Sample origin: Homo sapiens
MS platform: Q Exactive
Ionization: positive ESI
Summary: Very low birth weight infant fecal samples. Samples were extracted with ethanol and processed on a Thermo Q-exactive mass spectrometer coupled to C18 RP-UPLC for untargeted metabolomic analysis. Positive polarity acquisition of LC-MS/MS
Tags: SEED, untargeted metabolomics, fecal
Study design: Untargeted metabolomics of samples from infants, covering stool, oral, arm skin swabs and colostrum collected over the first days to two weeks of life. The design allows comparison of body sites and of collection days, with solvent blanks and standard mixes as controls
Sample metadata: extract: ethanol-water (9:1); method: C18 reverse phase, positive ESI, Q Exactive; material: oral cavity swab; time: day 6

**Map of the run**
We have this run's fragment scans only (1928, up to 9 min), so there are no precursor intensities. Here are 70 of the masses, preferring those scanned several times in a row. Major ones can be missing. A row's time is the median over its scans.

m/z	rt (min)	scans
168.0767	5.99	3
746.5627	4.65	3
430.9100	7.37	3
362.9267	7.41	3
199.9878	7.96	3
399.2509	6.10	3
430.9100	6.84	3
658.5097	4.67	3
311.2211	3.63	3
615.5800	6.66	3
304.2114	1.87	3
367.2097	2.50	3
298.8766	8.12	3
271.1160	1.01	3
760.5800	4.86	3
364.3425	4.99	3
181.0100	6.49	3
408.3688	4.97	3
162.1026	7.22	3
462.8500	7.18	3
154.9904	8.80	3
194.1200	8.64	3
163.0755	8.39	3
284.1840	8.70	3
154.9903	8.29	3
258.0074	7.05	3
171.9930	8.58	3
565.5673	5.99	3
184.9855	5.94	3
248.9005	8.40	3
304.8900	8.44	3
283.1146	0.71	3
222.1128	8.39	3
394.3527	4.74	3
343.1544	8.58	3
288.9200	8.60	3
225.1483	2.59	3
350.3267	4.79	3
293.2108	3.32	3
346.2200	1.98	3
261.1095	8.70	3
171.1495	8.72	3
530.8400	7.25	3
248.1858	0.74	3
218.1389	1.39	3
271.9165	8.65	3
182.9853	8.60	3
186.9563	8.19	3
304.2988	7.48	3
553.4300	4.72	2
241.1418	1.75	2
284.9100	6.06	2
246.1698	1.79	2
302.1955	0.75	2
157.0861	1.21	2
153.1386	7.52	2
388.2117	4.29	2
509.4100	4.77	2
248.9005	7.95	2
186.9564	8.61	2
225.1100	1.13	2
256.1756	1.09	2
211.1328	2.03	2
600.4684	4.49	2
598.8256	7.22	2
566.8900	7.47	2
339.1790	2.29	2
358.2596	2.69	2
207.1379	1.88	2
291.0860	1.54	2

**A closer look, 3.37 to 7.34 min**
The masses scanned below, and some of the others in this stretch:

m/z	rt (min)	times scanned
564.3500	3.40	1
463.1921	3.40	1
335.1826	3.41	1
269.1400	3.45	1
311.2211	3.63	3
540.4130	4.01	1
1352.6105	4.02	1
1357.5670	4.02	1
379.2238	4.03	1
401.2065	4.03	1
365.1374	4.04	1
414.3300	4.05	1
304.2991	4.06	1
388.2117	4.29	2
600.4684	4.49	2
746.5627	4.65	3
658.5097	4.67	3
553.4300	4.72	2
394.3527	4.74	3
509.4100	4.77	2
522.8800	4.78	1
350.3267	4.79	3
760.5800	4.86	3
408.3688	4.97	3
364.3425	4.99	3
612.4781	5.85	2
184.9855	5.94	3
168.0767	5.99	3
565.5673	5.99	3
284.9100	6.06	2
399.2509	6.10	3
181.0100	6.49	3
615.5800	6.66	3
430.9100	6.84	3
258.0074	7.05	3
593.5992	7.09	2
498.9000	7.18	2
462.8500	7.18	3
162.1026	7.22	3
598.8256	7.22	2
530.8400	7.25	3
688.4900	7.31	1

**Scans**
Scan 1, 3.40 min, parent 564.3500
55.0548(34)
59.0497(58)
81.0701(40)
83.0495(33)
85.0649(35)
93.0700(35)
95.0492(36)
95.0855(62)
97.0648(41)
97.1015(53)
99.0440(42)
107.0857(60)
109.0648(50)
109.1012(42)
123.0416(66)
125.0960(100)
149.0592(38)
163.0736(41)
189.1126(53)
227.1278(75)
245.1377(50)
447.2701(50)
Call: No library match. Formula: undetermined. Low-mass fragments fit 109.1012 C8H13+, 109.0648 C7H9O+, 107.0857 C8H11+, 97.1015 C7H13+, 95.0855 C7H11+, 95.0492 C6H7O+, 93.0700 C7H9+, 85.0649 C5H9O+, 83.0495 C5H7O+, 81.0701 C6H9+, 59.0497 C3H7O+, 55.0548 C4H7+.

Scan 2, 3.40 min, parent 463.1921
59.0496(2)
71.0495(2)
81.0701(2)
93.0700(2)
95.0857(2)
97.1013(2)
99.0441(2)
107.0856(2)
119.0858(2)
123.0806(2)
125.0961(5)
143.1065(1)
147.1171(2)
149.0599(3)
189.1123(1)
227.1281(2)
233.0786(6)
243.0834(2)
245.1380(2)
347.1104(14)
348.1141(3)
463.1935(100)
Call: Best ion formula, uncertain: C22H32NaO9+. A better scan would help confirm this. (p = 0.86).
Fragment ions: 463.1935: C22H32NaO9+ (precursor); 347.1104: C16H20NaO7+ (loss of C6H12O2); 245.1380: C12H21O5+; 243.0834: C9H16NaO6+; 233.0786: C11H14NaO4+; 227.1281: C12H19O4+; 189.1123: C9H17O4+; 149.0599: C9H9O2+; 147.1171: C11H15+; 143.1065: C8H15O2+; 125.0961: C8H13O+; 123.0806: C8H11O+; 119.0858: C9H11+; 107.0856: C8H11+; 99.0441: C5H7O2+; 97.1013: C7H13+; 95.0857: C7H11+; 93.0700: C7H9+; 81.0701: C6H9+; 71.0495: C4H7O+; 59.0496: C3H7O+

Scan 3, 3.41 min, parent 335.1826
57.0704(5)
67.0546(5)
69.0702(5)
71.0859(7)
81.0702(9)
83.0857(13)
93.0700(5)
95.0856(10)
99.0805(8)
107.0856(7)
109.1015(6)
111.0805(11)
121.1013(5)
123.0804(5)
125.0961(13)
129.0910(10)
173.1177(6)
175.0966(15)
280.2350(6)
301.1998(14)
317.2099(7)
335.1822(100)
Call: C17H28NaO5+; most likely C17H28O5 as [M+Na]+. No structure assigned. (p = 0.82).
Fragment ions: 335.1822: C17H28NaO5+ (precursor); 175.0966: C8H15O4+ (loss of C9H13NaO); 173.1177: C9H17O3+ (loss of C8H11NaO2); 129.0910: C7H13O2+; 125.0961: C8H13O+; 123.0804: C8H11O+; 121.1013: C9H13+; 111.0805: C7H11O+; 109.1015: C8H13+; 107.0856: C8H11+; 99.0805: C6H11O+; 95.0856: C7H11+; 93.0700: C7H9+; 83.0857: C6H11+; 81.0702: C6H9+; 71.0859: C5H11+; 69.0702: C5H9+; 67.0546: C5H7+; 57.0704: C4H9+

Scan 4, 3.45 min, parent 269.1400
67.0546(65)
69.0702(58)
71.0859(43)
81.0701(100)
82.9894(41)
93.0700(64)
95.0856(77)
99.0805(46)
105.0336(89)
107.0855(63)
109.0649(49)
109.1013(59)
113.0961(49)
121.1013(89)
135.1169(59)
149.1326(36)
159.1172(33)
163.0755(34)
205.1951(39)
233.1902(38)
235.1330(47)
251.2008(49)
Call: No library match. Candidate ion formulas, none certain: C15H17N4O+ 0.29. Low-mass fragments fit 159.1172 C12H15+, 149.1326 C11H17+, 135.1169 C10H15+, 121.1013 C9H13+, 113.0961 C7H13O+, 109.1013 C8H13+, 109.0649 C7H9O+, 107.0855 C8H11+, 99.0805 C6H11O+, 95.0856 C7H11+, 93.0700 C7H9+, 81.0701 C6H9+, 71.0859 C5H11+, 69.0702 C5H9+, 67.0546 C5H7+.

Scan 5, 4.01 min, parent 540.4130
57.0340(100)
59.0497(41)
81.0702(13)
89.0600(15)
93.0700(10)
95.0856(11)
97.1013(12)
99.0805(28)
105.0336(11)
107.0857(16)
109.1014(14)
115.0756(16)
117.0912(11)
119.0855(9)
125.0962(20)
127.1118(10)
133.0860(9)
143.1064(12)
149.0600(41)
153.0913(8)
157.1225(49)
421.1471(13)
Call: C27H58NO9+; most likely C27H54O9 as [M+NH4]+. No structure assigned. A better scan would help confirm this. (p = 0.72).
Ranked candidates for C27H54O9 [M+NH4]+: C=CCOCC(C)OCC(C)OCC(C)OCC(C)OCC(C)OCC(C)OCC(C)OCC(C)O (in silico) (0.14); something else (0.86)
Fragment ions: 157.1225: C9H17O2+; 153.0913: C9H13O2+; 149.0600: C9H9O2+; 143.1064: C8H15O2+; 133.0860: C6H13O3+; 127.1118: C8H15O+; 125.0962: C8H13O+; 119.0855: C9H11+; 117.0912: C6H13O2+; 115.0756: C6H11O2+; 109.1014: C8H13+; 107.0857: C8H11+; 105.0336: C7H5O+; 99.0805: C6H11O+; 97.1013: C7H13+; 95.0856: C7H11+; 93.0700: C7H9+; 89.0600: C4H9O2+; 81.0702: C6H9+; 59.0497: C3H7O+; 57.0340: C3H5O+

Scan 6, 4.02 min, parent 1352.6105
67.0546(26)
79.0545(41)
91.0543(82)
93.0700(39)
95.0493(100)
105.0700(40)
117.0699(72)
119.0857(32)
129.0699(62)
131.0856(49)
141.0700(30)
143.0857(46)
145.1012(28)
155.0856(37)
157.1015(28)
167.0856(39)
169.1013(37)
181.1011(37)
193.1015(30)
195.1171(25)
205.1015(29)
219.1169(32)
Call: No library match. Formula: undetermined. Low-mass fragments fit 169.1013 C13H13+, 157.1015 C12H13+, 155.0856 C12H11+, 145.1012 C11H13+, 143.0857 C11H11+, 141.0700 C11H9+, 131.0856 C10H11+, 129.0699 C10H9+, 119.0857 C9H11+, 117.0699 C9H9+, 105.0700 C8H9+, 95.0493 C6H7O+, 93.0700 C7H9+, 91.0543 C7H7+, 79.0545 C6H7+, 67.0546 C5H7+. Commonly read as 91.0543 (benzyl or tropylium), though other structures fit.

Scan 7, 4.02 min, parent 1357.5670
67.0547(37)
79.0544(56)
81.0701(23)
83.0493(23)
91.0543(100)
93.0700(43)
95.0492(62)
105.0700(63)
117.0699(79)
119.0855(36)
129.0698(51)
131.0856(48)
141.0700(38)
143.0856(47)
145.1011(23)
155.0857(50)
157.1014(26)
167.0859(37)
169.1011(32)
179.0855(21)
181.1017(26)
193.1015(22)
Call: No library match. Formula: undetermined. Low-mass fragments fit 169.1011 C13H13+, 157.1014 C12H13+, 155.0857 C12H11+, 145.1011 C11H13+, 143.0856 C11H11+, 141.0700 C11H9+, 131.0856 C10H11+, 129.0698 C10H9+, 119.0855 C9H11+, 117.0699 C9H9+, 105.0700 C8H9+, 95.0492 C6H7O+, 93.0700 C7H9+, 91.0543 C7H7+, 83.0493 C5H7O+, 81.0701 C6H9+, 79.0544 C6H7+, 67.0547 C5H7+. Commonly read as 91.0543 (benzyl or tropylium), though other structures fit.

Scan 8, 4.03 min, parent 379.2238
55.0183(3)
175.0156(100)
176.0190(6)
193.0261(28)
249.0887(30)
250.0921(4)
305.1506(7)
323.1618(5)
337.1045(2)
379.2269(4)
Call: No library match. Candidate ion formulas, none certain: C18H36O6P+ 0.62. If right, neutral C18H35O6P, [M+H]+. Under C18H36O6P+: fragment formulas: 323.1618 C14H28O6P+, 305.1506 C14H26O5P+, 249.0887 C10H18O5P+, 193.0261 C6H10O5P+, 175.0156 C6H8O4P+.

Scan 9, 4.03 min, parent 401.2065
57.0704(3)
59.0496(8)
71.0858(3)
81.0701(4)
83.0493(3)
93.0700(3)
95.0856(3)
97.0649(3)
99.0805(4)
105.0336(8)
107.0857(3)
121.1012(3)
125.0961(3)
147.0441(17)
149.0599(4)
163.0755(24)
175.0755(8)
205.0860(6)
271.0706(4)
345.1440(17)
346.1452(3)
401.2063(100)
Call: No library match. Candidate ion formulas, none certain: C22H29N2O5+ 0.54. If right, neutral C22H28N2O5, [M+H]+. Under C22H29N2O5+: peaks explained: 345.1440 C18H21N2O5+, 271.0706 C14H11N2O4+, 205.0860 C12H13O3+, 175.0755 C11H11O2+, 163.0755 C10H11O2+, 149.0599 C9H9O2+, 147.0441 C9H7O2+, 125.0961 C8H13O+, 121.1012 C9H13+, 107.0857 C8H11+, 105.0336 C7H5O+, 99.0805 C6H11O+, 97.0649 C6H9O+, 95.0856 C7H11+, 93.0700 C7H9+, 83.0493 C5H7O+, 81.0701 C6H9+, 71.0858 C5H11+, 59.0496 C3H7O+, 57.0704 C4H9+. Mass differences fit C4H8 to 345.1440.

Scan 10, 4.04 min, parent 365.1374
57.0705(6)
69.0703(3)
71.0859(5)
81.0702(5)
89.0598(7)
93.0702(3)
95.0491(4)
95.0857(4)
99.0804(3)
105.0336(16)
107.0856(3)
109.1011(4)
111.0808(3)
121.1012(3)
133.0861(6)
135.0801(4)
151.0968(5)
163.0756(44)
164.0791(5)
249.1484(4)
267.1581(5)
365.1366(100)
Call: Best ion formula, uncertain: C20H22NaO5+. This ion alone may not settle the call. (p = 0.57).
Fragment ions: 365.1366: C20H22NaO5+ (precursor); 163.0756: C10H11O2+; 151.0968: C6H15O4+; 135.0801: C9H11O+; 121.1012: C9H13+; 111.0808: C7H11O+; 109.1011: C8H13+; 107.0856: C8H11+; 105.0336: C7H5O+; 99.0804: C6H11O+; 95.0857: C7H11+; 95.0491: C6H7O+; 93.0702: C7H9+; 81.0702: C6H9+; 71.0859: C5H11+; 69.0703: C5H9+; 57.0705: C4H9+

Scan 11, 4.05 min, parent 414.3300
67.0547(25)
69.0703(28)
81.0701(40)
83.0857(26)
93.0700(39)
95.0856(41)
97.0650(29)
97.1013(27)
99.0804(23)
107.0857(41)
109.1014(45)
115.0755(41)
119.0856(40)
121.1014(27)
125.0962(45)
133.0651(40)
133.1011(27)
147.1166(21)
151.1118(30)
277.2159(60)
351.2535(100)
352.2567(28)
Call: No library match. Formula: undetermined. Low-mass fragments fit 147.1166 C11H15+, 133.1011 C10H13+, 125.0962 C8H13O+, 121.1014 C9H13+, 119.0856 C9H11+, 115.0755 C6H11O2+, 109.1014 C8H13+, 107.0857 C8H11+, 97.1013 C7H13+, 97.0650 C6H9O+, 95.0856 C7H11+, 93.0700 C7H9+, 83.0857 C6H11+, 81.0701 C6H9+, 69.0703 C5H9+, 67.0547 C5H7+.

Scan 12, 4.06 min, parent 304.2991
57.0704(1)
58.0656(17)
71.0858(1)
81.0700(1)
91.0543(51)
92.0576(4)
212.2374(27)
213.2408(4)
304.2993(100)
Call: Tentatively Benzododecinium, CCCCCCCCCCCC[N+](C)(C)Cc1ccccc1 or a related isomer (C21H38N, [M]+). (p = 0.54). Class: Benzene and substituted derivatives.
Fragment ions: 304.2993: C21H38N+ (precursor); 212.2374: C14H30N+ (loss of C7H8); 91.0543: C7H7+; 58.0656: C3H8N+

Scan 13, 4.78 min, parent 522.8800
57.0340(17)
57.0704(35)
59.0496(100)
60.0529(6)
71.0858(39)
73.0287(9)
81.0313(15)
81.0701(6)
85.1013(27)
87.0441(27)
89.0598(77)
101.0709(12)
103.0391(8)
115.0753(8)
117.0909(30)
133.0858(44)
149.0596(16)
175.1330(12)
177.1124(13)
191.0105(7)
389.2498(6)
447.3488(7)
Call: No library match. Formula: undetermined. Low-mass fragments fit 103.0391 C4H7O3+, 101.0709 C4H9N2O+, 89.0598 C4H9O2+, 87.0441 C4H7O2+, 85.1013 C6H13+, 81.0701 C6H9+, 73.0287 C3H5O2+, 71.0858 C5H11+, 59.0496 C3H7O+, 57.0704 C4H9+, 57.0340 C3H5O+. Commonly read as 89.0598 (polyethylene glycol unit), though other structures fit.

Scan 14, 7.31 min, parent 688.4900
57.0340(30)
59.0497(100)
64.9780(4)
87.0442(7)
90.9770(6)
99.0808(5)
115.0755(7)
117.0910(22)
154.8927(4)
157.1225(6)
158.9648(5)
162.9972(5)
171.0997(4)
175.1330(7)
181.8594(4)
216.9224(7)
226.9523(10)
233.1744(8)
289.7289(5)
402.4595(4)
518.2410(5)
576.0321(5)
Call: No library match. Candidate ion formulas, none certain: C39H66N3O7+ 0.18. Low-mass fragments fit 157.1225 C9H17O2+, 117.0910 C6H13O2+, 115.0755 C6H11O2+, 87.0442 C4H7O2+, 59.0497 C3H7O+, 57.0340 C3H5O+.

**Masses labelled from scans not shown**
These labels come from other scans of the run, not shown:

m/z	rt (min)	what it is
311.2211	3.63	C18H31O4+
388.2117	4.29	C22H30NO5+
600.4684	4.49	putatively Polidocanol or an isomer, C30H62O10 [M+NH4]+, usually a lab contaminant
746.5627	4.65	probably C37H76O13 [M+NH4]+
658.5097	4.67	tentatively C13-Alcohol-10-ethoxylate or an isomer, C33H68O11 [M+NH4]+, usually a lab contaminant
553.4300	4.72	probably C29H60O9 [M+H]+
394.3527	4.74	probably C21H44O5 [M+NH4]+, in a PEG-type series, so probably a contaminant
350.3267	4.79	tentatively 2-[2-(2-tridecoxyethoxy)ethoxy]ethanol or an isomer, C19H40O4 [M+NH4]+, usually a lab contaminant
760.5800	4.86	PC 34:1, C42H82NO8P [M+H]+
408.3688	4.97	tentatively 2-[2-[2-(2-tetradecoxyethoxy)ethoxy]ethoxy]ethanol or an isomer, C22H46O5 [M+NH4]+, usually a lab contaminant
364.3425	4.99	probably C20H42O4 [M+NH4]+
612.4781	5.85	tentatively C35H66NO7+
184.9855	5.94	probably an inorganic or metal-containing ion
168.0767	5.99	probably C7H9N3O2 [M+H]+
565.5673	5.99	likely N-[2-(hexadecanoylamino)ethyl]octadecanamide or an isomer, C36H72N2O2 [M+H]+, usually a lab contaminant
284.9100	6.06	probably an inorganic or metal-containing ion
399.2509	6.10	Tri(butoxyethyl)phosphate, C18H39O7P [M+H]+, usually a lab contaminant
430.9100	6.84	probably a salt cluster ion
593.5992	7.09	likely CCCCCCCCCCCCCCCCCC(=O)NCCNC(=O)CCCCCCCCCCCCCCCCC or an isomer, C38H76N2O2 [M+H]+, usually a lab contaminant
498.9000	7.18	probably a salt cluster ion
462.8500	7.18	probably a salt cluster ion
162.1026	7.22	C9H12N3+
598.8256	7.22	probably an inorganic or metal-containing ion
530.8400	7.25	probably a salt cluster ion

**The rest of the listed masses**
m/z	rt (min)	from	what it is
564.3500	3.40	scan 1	no label
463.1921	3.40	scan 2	tentatively C22H32NaO9+
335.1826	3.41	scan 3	probably C17H28O5 [M+Na]+
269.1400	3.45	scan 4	no label
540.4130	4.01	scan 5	probably C27H54O9 [M+NH4]+
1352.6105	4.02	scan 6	no label
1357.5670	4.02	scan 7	no label
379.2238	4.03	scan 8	no label
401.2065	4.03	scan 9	no label
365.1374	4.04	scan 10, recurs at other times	tentatively C20H22NaO5+ (perhaps background, or a peak's tail)
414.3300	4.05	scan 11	no label
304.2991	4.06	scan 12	tentatively Benzododecinium or an isomer, C21H38N [M]+, usually a lab contaminant
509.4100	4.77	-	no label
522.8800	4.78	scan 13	no label
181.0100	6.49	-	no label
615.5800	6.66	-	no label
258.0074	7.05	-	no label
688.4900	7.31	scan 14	no label